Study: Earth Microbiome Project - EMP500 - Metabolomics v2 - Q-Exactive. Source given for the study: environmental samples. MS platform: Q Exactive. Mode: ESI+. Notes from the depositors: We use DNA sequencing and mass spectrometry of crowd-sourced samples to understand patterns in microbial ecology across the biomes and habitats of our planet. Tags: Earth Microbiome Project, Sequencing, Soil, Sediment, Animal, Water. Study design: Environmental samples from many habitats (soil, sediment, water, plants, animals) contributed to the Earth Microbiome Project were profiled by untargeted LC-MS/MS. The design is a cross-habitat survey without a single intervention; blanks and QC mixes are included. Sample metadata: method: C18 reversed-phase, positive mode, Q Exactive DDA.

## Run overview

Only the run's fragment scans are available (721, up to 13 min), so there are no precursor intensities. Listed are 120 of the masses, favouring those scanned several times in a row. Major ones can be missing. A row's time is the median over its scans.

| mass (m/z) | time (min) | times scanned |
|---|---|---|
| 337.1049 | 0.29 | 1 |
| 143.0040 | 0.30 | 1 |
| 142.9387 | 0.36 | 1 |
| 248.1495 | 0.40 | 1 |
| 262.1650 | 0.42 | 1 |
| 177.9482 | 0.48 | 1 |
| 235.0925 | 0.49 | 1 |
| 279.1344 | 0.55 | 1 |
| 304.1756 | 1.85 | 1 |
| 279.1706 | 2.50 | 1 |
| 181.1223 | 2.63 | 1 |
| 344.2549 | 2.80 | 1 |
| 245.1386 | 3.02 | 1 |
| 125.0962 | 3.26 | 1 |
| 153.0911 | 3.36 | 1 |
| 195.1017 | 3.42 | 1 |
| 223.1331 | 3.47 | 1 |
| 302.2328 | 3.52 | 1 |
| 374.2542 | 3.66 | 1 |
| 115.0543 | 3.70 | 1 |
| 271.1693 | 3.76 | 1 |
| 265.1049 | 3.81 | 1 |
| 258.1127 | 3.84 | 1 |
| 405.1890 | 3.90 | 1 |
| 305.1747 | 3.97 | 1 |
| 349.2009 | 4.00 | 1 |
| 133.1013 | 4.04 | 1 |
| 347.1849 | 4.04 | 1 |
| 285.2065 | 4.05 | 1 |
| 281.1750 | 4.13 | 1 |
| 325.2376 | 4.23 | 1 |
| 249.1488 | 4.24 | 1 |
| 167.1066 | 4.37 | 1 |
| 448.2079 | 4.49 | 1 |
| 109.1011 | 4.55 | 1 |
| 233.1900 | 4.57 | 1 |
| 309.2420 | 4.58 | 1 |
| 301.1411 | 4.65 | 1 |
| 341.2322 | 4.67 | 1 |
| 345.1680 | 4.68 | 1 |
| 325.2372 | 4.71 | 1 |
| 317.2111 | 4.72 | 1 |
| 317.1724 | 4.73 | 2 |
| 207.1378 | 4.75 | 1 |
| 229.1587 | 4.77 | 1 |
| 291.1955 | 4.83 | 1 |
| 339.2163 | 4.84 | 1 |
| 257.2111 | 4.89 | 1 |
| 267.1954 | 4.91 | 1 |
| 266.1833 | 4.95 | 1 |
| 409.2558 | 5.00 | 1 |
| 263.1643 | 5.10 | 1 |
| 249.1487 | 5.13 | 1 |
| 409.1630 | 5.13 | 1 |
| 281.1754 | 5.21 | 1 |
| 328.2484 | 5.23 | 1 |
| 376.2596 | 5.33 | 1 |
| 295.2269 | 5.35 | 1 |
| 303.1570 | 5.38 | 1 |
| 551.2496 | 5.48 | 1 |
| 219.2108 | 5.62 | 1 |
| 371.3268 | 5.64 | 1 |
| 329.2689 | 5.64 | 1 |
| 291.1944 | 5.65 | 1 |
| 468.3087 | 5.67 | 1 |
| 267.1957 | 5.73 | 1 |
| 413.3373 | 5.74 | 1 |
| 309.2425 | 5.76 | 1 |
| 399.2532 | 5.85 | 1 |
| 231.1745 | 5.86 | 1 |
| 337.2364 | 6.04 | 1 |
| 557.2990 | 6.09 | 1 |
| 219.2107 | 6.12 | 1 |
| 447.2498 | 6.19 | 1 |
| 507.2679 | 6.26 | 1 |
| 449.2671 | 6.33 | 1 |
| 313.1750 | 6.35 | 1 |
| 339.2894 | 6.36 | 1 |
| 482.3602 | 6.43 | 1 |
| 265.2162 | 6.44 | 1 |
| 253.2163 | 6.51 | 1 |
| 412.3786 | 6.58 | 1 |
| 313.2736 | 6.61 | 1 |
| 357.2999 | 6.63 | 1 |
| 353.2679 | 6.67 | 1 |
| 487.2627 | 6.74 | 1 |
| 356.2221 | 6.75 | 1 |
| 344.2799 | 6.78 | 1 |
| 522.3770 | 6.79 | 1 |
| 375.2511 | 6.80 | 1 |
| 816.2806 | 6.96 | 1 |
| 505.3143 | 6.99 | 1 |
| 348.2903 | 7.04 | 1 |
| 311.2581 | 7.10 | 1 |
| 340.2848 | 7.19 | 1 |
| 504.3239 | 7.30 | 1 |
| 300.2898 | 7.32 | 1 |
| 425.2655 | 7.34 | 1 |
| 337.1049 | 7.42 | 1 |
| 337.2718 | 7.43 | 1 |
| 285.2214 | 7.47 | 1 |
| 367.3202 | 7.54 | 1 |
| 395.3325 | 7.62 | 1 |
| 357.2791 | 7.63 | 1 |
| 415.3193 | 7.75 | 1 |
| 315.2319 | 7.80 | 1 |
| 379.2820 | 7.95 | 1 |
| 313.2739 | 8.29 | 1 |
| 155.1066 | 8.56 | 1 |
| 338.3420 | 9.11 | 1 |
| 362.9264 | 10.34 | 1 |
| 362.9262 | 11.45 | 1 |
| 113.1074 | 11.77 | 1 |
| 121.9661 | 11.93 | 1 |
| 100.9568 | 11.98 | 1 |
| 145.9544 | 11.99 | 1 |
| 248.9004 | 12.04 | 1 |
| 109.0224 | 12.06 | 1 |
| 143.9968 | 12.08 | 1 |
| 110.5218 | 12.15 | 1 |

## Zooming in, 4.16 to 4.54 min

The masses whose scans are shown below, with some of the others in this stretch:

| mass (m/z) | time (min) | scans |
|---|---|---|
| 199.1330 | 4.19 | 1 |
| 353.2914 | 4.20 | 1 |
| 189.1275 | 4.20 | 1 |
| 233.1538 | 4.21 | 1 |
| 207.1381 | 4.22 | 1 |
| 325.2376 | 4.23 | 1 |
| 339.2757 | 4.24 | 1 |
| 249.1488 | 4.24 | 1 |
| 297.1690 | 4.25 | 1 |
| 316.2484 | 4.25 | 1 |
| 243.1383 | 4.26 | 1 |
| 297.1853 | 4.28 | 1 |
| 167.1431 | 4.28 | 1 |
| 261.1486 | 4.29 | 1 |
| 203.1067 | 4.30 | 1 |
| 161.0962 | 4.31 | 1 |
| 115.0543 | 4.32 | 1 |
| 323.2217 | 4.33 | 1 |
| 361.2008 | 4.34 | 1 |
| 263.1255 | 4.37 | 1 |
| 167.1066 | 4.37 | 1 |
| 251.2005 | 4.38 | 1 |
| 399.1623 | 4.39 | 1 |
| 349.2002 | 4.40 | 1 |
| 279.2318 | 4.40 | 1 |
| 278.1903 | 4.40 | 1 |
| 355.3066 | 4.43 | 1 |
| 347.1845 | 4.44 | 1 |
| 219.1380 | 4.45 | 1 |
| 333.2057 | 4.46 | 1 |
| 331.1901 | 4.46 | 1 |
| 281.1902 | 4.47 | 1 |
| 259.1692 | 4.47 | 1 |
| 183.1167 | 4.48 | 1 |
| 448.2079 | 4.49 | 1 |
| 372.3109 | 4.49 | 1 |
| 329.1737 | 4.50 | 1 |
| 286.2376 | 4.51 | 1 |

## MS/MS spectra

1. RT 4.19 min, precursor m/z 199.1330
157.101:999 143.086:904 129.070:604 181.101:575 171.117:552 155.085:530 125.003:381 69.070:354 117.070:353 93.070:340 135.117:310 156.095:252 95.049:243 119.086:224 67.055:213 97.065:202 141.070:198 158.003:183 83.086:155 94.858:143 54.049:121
Ion formula probably C11H19O3+.

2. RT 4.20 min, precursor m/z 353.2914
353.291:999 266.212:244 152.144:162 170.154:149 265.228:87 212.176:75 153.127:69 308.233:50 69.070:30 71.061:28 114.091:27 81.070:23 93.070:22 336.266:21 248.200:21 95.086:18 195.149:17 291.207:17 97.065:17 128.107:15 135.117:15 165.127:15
The ion is C19H37N4O2+.
Fragment ions:
- 353.291 precursor
- 308.233 C17H30N3O2+
- 266.212 C16H28NO2+
- 265.228 C16H29N2O+
- 212.176 C11H22N3O+
- 195.149 C11H19N2O+
- 170.154 C10H20NO+
- 165.127 C11H17O+
- 153.127 C10H17O+
- 152.144 C10H18N+
- 135.117 C10H15+
- 128.107 C7H14NO+
- 114.091 C6H12NO+
- 97.065 C6H9O+
- 95.086 C7H11+
- 93.070 C7H9+
- 81.070 C6H9+
- 71.061 C3H7N2+
- 69.070 C5H9+

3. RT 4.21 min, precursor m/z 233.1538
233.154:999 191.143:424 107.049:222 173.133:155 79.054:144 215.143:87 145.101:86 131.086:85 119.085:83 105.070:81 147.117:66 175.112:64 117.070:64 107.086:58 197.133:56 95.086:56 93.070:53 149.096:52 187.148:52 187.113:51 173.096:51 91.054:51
The ion is C15H21O2+.
Fragment ions:
- 233.154 precursor
- 215.143 C15H19O+
- 197.133 C15H17+
- 191.143 C13H19O+
- 187.148 C14H19+
- 187.113 C13H15O+
- 175.112 C12H15O+
- 173.133 C13H17+
- 173.096 C12H13O+
- 149.096 C10H13O+
- 147.117 C11H15+
- 145.101 C11H13+
- 131.086 C10H11+
- 119.085 C9H11+
- 117.070 C9H9+
- 107.086 C8H11+
- 107.049 C7H7O+
- 105.070 C8H9+
- 95.086 C7H11+
- 93.070 C7H9+
- 91.054 C7H7+
- 79.054 C6H7+

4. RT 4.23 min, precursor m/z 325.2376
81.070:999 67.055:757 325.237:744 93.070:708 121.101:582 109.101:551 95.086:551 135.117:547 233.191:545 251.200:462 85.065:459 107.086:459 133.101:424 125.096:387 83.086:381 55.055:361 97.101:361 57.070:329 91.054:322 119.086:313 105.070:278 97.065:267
Likely the lipid MG 16:3 (C19H32O4, [M+H]+).
Fragment ions:
- 325.237 precursor
- 251.200 C16H27O2+
- 135.117 C10H15+
- 133.101 C10H13+
- 125.096 C8H13O+
- 119.086 C9H11+
- 109.101 C8H13+
- 107.086 C8H11+
- 105.070 C8H9+
- 97.101 C7H13+
- 97.065 C6H9O+
- 95.086 C7H11+
- 93.070 C7H9+
- 91.054 C7H7+
- 85.065 C5H9O+
- 83.086 C6H11+
- 81.070 C6H9+
- 67.055 C5H7+
- 57.070 C4H9+
- 55.055 C4H7+

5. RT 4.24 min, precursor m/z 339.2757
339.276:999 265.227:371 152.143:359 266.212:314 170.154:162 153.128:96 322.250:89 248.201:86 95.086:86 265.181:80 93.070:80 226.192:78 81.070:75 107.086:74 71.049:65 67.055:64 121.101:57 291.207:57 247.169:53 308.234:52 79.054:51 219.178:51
Ion formula probably C18H35N4O2+.
Fragment ions:
- 339.276 precursor
- 308.234 C17H30N3O2+
- 266.212 C16H28NO2+
- 265.227 C16H29N2O+
- 248.201 C16H26NO+
- 226.192 C12H24N3O+
- 170.154 C10H20NO+
- 153.128 C10H17O+
- 152.143 C10H18N+
- 107.086 C8H11+
- 95.086 C7H11+
- 93.070 C7H9+
- 81.070 C6H9+
- 79.054 C6H7+
- 71.049 C4H7O+
- 67.055 C5H7+

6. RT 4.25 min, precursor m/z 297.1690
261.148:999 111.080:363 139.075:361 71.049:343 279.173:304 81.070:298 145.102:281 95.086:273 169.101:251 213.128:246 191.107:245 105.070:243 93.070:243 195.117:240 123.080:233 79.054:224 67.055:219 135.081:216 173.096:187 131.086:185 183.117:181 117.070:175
Ion formula probably C16H25O5+. This ion alone may not settle the call.
Fragment ions:
- 261.148 C16H21O3+
- 213.128 C15H17O+
- 195.117 C15H15+
- 191.107 C12H15O2+
- 183.117 C14H15+
- 169.101 C13H13+
- 145.102 C11H13+
- 139.075 C8H11O2+
- 135.081 C9H11O+
- 131.086 C10H11+
- 123.080 C8H11O+
- 117.070 C9H9+
- 111.080 C7H11O+
- 105.070 C8H9+
- 95.086 C7H11+
- 93.070 C7H9+
- 81.070 C6H9+
- 79.054 C6H7+
- 71.049 C4H7O+
- 67.055 C5H7+

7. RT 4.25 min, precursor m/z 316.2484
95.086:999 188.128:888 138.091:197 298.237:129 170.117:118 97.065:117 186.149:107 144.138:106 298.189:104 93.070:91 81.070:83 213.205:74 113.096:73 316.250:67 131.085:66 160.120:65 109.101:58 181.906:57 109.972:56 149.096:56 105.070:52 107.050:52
The ion is C17H34NO4+.
Fragment ions:
- 316.250 precursor
- 298.237 C17H32NO3+
- 188.128 C9H18NO3+
- 186.149 C10H20NO2+
- 170.117 C9H16NO2+
- 149.096 C10H13O+
- 144.138 C8H18NO+
- 138.091 C8H12NO+
- 131.085 C10H11+
- 113.096 C7H13O+
- 109.101 C8H13+
- 107.050 C7H7O+
- 105.070 C8H9+
- 97.065 C6H9O+
- 95.086 C7H11+
- 93.070 C7H9+
- 81.070 C6H9+

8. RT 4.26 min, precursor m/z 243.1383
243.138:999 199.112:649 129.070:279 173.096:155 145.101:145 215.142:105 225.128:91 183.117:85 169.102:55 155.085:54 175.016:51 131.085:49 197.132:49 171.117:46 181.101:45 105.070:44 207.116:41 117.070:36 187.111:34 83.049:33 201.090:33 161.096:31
The ion is C16H19O2+.
Fragment ions:
- 243.138 precursor
- 225.128 C16H17O+
- 215.142 C15H19O+
- 207.116 C16H15+
- 199.112 C14H15O+
- 197.132 C15H17+
- 187.111 C13H15O+
- 183.117 C14H15+
- 181.101 C14H13+
- 173.096 C12H13O+
- 171.117 C13H15+
- 169.102 C13H13+
- 161.096 C11H13O+
- 155.085 C12H11+
- 145.101 C11H13+
- 131.085 C10H11+
- 129.070 C10H9+
- 117.070 C9H9+
- 105.070 C8H9+
- 83.049 C5H7O+

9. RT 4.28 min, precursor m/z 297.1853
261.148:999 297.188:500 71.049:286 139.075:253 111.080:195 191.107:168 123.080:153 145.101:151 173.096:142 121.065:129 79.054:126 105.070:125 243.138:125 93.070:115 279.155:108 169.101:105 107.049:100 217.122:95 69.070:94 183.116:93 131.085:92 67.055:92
Low-mass fragments fit 169.101 C13H13+, 145.101 C11H13+, 139.075 C8H11O2+, 131.085 C10H11+, 123.080 C8H11O+, 121.065 C8H9O+, 111.080 C7H11O+, 107.049 C7H7O+, 105.070 C8H9+, 93.070 C7H9+, 79.054 C6H7+, 71.049 C4H7O+, 69.070 C5H9+, 67.055 C5H7+. No formula scored well. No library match.

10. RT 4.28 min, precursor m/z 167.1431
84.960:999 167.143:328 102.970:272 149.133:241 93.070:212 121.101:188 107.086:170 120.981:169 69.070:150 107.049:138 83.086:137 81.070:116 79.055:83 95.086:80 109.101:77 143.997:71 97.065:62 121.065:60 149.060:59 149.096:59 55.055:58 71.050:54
The ion is C11H19O+.

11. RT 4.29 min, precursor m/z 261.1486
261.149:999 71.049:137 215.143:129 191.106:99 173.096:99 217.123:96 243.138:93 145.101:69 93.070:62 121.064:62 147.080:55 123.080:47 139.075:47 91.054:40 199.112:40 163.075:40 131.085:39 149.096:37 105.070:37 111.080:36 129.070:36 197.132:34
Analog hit: Dihydroartemisinin | CC1CCC2C(C)C(O)OC3OC4(C)CCC1C32OO4 | [M+H-2H2O]+ | delta +12.0000 | +C. That gives C16H21O3+. The link is tentative.
Fragment ions:
- 261.149 precursor
- 243.138 C16H19O2+
- 215.143 C15H19O+
- 197.132 C15H17+
- 191.106 C12H15O2+
- 173.096 C12H13O+
- 163.075 C10H11O2+
- 149.096 C10H13O+
- 147.080 C10H11O+
- 145.101 C11H13+
- 131.085 C10H11+
- 129.070 C10H9+
- 123.080 C8H11O+
- 121.064 C8H9O+
- 105.070 C8H9+
- 93.070 C7H9+
- 91.054 C7H7+
- 71.049 C4H7O+

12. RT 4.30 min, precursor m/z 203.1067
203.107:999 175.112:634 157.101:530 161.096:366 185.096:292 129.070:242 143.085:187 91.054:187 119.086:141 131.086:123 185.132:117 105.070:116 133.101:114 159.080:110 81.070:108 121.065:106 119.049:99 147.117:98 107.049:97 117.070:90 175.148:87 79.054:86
The ion is C13H15O2+.
Fragment ions:
- 203.107 precursor
- 185.096 C13H13O+
- 175.112 C12H15O+
- 161.096 C11H13O+
- 159.080 C11H11O+
- 157.101 C12H13+
- 147.117 C11H15+
- 143.085 C11H11+
- 133.101 C10H13+
- 131.086 C10H11+
- 129.070 C10H9+
- 121.065 C8H9O+
- 119.086 C9H11+
- 119.049 C8H7O+
- 117.070 C9H9+
- 107.049 C7H7O+
- 105.070 C8H9+
- 91.054 C7H7+
- 81.070 C6H9+
- 79.054 C6H7+

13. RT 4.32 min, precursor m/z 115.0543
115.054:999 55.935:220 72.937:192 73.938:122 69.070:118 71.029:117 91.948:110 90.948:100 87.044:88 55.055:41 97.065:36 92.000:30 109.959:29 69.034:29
Likely inorganic or metal-containing ion. This scan alone may not settle the call.

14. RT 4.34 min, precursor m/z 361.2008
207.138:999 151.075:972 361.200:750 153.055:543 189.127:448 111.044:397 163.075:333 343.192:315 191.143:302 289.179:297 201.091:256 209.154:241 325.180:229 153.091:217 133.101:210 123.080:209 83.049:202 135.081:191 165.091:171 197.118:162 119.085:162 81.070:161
The ion is C21H29O5+.
Fragment ions:
- 361.200 precursor
- 343.192 C21H27O4+
- 325.180 C21H25O3+
- 289.179 C18H25O3+
- 209.154 C13H21O2+
- 207.138 C13H19O2+
- 201.091 C13H13O2+
- 197.118 C11H17O3+
- 191.143 C13H19O+
- 189.127 C13H17O+
- 165.091 C10H13O2+
- 163.075 C10H11O2+
- 153.091 C9H13O2+
- 153.055 C8H9O3+
- 151.075 C9H11O2+
- 135.081 C9H11O+
- 133.101 C10H13+
- 123.080 C8H11O+
- 119.085 C9H11+
- 111.044 C6H7O2+
- 83.049 C5H7O+
- 81.070 C6H9+

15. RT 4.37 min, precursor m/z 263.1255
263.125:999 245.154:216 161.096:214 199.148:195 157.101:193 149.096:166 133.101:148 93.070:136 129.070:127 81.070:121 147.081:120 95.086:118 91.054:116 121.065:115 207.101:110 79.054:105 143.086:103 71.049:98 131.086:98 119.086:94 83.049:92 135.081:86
The ion is C13H20NaO4+. This ion alone may not settle the call.
Fragment ions:
- 263.125 precursor
- 207.101 C12H15O3+
- 161.096 C11H13O+
- 157.101 C12H13+
- 149.096 C10H13O+
- 147.081 C10H11O+
- 143.086 C11H11+
- 135.081 C9H11O+
- 133.101 C10H13+
- 131.086 C10H11+
- 129.070 C10H9+
- 121.065 C8H9O+
- 119.086 C9H11+
- 95.086 C7H11+
- 93.070 C7H9+
- 91.054 C7H7+
- 83.049 C5H7O+
- 81.070 C6H9+
- 79.054 C6H7+
- 71.049 C4H7O+

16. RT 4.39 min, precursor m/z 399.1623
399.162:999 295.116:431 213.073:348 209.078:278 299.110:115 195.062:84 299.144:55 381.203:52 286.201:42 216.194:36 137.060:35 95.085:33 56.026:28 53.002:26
C17H28NaO9+; most likely C17H28O9 as [M+Na]+. No structure assigned. Likely class: Carboxylic acids and derivatives. This scan alone may not settle the call.
Fragment ions:
- 399.162 precursor
- 299.110 C12H20NaO7+
- 295.116 C13H20NaO6+
- 213.073 C8H14NaO5+
- 209.078 C9H14NaO4+
- 195.062 C8H12NaO4+
- 137.060 C8H9O2+
- 95.085 C7H11+
- 53.002 C3HO+
Chance of each structure for C17H28O9 [M+Na]+:
- COC(=O)CC(C)OC(=O)CC(C)OC(=O)CC(C)OC(=O)CC(C)O (in silico): 16%
- none of these: 84%

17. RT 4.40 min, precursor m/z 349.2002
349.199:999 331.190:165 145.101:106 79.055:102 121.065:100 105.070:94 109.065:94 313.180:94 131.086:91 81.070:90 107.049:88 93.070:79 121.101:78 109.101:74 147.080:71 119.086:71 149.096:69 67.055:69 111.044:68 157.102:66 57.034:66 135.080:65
Ion formula probably C20H29O5+.
Fragment ions:
- 349.199 precursor
- 331.190 C20H27O4+
- 313.180 C20H25O3+
- 157.102 C12H13+
- 149.096 C10H13O+
- 147.080 C10H11O+
- 145.101 C11H13+
- 135.080 C9H11O+
- 131.086 C10H11+
- 121.065 C8H9O+
- 119.086 C9H11+
- 111.044 C6H7O2+
- 109.101 C8H13+
- 109.065 C7H9O+
- 107.049 C7H7O+
- 105.070 C8H9+
- 93.070 C7H9+
- 81.070 C6H9+
- 79.055 C6H7+
- 67.055 C5H7+
- 57.034 C3H5O+

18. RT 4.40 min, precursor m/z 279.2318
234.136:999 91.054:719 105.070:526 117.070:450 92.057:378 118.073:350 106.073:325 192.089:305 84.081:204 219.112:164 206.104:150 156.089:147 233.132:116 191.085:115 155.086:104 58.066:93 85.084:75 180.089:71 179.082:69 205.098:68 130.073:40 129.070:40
Low-mass fragments fit 105.070 C8H9+, 91.054 C7H7+, 58.066 C3H8N+. Possible markers: 91.054 (benzyl or tropylium). No formula scored well. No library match.

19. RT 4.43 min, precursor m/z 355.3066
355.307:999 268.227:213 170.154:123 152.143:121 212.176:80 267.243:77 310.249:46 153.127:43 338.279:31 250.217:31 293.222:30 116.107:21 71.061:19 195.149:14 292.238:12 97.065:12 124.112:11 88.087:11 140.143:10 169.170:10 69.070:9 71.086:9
C19H39N4O2+ fits the precursor's mass; [M+H]+ of C19H38N4O2. Structure not assigned.
Fragment ions:
- 355.307 precursor
- 310.249 C17H32N3O2+
- 292.238 C17H30N3O+
- 268.227 C16H30NO2+
- 267.243 C16H31N2O+
- 250.217 C16H28NO+
- 212.176 C11H22N3O+
- 195.149 C11H19N2O+
- 170.154 C10H20NO+
- 169.170 C10H21N2+
- 153.127 C10H17O+
- 152.143 C10H18N+
- 140.143 C9H18N+
- 124.112 C8H14N+
- 116.107 C6H14NO+
- 97.065 C6H9O+
- 88.087 C3H10N3+
- 71.086 C5H11+
- 71.061 C3H7N2+
- 69.070 C5H9+

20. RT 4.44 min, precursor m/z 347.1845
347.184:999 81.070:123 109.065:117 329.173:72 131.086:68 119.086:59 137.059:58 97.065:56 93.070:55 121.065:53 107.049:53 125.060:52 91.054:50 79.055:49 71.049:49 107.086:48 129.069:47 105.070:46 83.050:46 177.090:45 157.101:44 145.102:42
The ion is C20H27O5+.
Fragment ions:
- 347.184 precursor
- 177.090 C11H13O2+
- 157.101 C12H13+
- 145.102 C11H13+
- 137.059 C8H9O2+
- 131.086 C10H11+
- 129.069 C10H9+
- 125.060 C7H9O2+
- 121.065 C8H9O+
- 119.086 C9H11+
- 109.065 C7H9O+
- 107.086 C8H11+
- 107.049 C7H7O+
- 105.070 C8H9+
- 97.065 C6H9O+
- 93.070 C7H9+
- 91.054 C7H7+
- 83.050 C5H7O+
- 81.070 C6H9+
- 79.055 C6H7+
- 71.049 C4H7O+

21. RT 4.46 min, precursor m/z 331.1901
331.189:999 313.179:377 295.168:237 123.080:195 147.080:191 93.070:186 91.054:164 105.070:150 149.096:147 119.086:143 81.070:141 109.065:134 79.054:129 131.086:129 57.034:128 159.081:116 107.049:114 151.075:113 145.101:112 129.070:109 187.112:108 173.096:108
The ion is C20H27O4+.
Fragment ions:
- 331.189 precursor
- 313.179 C20H25O3+
- 187.112 C13H15O+
- 173.096 C12H13O+
- 159.081 C11H11O+
- 151.075 C9H11O2+
- 149.096 C10H13O+
- 147.080 C10H11O+
- 145.101 C11H13+
- 131.086 C10H11+
- 129.070 C10H9+
- 123.080 C8H11O+
- 119.086 C9H11+
- 109.065 C7H9O+
- 107.049 C7H7O+
- 105.070 C8H9+
- 93.070 C7H9+
- 91.054 C7H7+
- 81.070 C6H9+
- 79.054 C6H7+
- 57.034 C3H5O+

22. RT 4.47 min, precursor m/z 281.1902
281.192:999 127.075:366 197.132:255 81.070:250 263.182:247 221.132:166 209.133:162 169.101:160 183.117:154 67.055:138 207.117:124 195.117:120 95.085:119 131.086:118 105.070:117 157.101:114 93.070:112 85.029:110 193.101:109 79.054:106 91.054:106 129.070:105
Low-mass fragments fit 169.101 C13H13+, 157.101 C12H13+, 131.086 C10H11+, 129.070 C10H9+, 105.070 C8H9+, 95.085 C7H11+, 93.070 C7H9+, 91.054 C7H7+, 81.070 C6H9+, 79.054 C6H7+, 67.055 C5H7+. Possible markers: 91.054 (benzyl or tropylium). No formula scored well. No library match.

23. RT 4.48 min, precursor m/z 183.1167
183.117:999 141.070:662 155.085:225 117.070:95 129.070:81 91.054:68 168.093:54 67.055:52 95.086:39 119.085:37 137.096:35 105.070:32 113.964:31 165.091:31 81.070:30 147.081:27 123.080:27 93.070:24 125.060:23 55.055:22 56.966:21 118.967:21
The ion is C14H15+.
Fragment ions:
- 183.117 precursor
- 155.085 C12H11+
- 141.070 C11H9+
- 129.070 C10H9+
- 119.085 C9H11+
- 117.070 C9H9+
- 105.070 C8H9+
- 95.086 C7H11+
- 91.054 C7H7+
- 81.070 C6H9+
- 67.055 C5H7+

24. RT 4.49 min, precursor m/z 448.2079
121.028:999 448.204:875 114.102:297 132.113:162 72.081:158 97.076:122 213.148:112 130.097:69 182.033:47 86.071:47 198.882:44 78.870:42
Ranked ion formulas (unconfirmed): C22H30N3O7+ 0.73. The first would be C22H29N3O7 as [M+H]+. If C22H30N3O7+: fragment formulas: 132.113 C5H14N3O+, 130.097 C5H12N3O+, 121.028 C7H5O2+, 114.102 C5H12N3+, 97.076 C5H9N2+, 86.071 C3H8N3+, 72.081 C4H10N+. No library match.

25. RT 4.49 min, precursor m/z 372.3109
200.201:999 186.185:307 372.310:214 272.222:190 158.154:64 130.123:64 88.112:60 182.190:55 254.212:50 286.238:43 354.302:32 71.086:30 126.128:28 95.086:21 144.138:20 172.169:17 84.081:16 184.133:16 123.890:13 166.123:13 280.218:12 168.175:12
Ion formula probably C21H42NO4+.
Fragment ions:
- 372.310 precursor
- 286.238 C16H32NO3+
- 272.222 C15H30NO3+
- 254.212 C15H28NO2+
- 200.201 C12H26NO+
- 186.185 C11H24NO+
- 182.190 C12H24N+
- 158.154 C9H20NO+
- 130.123 C7H16NO+
- 88.112 C5H14N+

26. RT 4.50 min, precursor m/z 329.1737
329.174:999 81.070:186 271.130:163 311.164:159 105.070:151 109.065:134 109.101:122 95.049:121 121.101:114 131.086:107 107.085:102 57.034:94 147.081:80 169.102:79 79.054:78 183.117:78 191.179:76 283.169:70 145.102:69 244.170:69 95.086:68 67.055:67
Ion formula probably C20H25O4+. This scan alone may not settle the call.
Fragment ions:
- 329.174 precursor
- 311.164 C20H23O3+
- 283.169 C19H23O2+
- 183.117 C14H15+
- 169.102 C13H13+
- 147.081 C10H11O+
- 145.102 C11H13+
- 131.086 C10H11+
- 109.101 C8H13+
- 109.065 C7H9O+
- 107.085 C8H11+
- 105.070 C8H9+
- 95.086 C7H11+
- 95.049 C6H7O+
- 81.070 C6H9+
- 79.054 C6H7+
- 67.055 C5H7+
- 57.034 C3H5O+

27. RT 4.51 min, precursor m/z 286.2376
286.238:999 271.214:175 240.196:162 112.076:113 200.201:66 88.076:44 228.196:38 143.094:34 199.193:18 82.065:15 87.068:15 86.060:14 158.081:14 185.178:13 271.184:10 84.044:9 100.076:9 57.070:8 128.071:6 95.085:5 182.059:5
Ion formula probably C16H32NO3+.
Fragment ions:
- 286.238 precursor
- 240.196 C14H26NO2+
- 228.196 C13H26NO2+
- 200.201 C12H26NO+
- 158.081 C7H12NO3+
- 112.076 C6H10NO+
- 100.076 C5H10NO+
- 88.076 C4H10NO+
- 86.060 C4H8NO+
- 84.044 C4H6NO+
- 82.065 C5H8N+
- 57.070 C4H9+

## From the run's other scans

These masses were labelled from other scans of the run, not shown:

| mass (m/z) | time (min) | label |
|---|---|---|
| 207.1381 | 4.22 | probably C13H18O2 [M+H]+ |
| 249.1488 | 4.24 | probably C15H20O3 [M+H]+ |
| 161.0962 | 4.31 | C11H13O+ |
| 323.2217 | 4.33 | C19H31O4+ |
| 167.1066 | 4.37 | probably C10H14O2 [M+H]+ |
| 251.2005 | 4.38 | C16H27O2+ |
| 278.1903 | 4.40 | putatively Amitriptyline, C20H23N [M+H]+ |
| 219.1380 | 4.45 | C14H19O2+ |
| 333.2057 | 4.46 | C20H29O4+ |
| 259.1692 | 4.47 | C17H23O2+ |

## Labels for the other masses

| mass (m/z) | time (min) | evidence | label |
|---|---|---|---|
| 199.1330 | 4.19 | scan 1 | tentatively C11H19O3+ |
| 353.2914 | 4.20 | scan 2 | C19H37N4O2+ |
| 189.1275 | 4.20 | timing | probably [M+H-H2O]+ of the molecule that gives 207.1381 (C13H18O2) |
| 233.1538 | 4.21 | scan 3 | C15H21O2+ |
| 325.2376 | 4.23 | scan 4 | likely MG 16:3, C19H32O4 [M+H]+ |
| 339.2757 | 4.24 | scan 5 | tentatively C18H35N4O2+ |
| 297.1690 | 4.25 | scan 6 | tentatively C16H25O5+ |
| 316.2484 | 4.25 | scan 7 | C17H34NO4+ |
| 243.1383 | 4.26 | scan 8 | C16H19O2+ |
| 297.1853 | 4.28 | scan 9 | not assigned |
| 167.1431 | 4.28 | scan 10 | probably C11H19O+ |
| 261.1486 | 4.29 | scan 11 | C16H21O3+ |
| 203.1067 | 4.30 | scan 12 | C13H15O2+ |
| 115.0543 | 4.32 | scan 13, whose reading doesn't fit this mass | not assigned |
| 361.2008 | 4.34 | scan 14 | C21H29O5+ |
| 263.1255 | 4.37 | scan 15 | probably C13H20NaO4+ |
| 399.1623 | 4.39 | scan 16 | probably C17H28O9 [M+Na]+ |
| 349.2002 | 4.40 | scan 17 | tentatively C20H29O5+ |
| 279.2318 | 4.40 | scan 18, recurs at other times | not assigned (perhaps background, or a peak's tail) |
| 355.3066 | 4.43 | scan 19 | probably C19H38N4O2 [M+H]+ |
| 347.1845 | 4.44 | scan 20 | C20H27O5+ |
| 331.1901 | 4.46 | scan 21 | C20H27O4+ |
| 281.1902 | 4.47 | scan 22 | not assigned |
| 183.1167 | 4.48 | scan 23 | C14H15+ |
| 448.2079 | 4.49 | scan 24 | not assigned |
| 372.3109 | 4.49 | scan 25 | tentatively C21H42NO4+ |
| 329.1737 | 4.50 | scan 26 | tentatively C20H25O4+ |
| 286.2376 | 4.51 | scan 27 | tentatively C16H32NO3+ |

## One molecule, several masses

- At 4.22 min, 2 masses probably come from one molecule, C13H18O2: 207.1381 [M+H]+ and 189.1275 [M+H-H2O]+.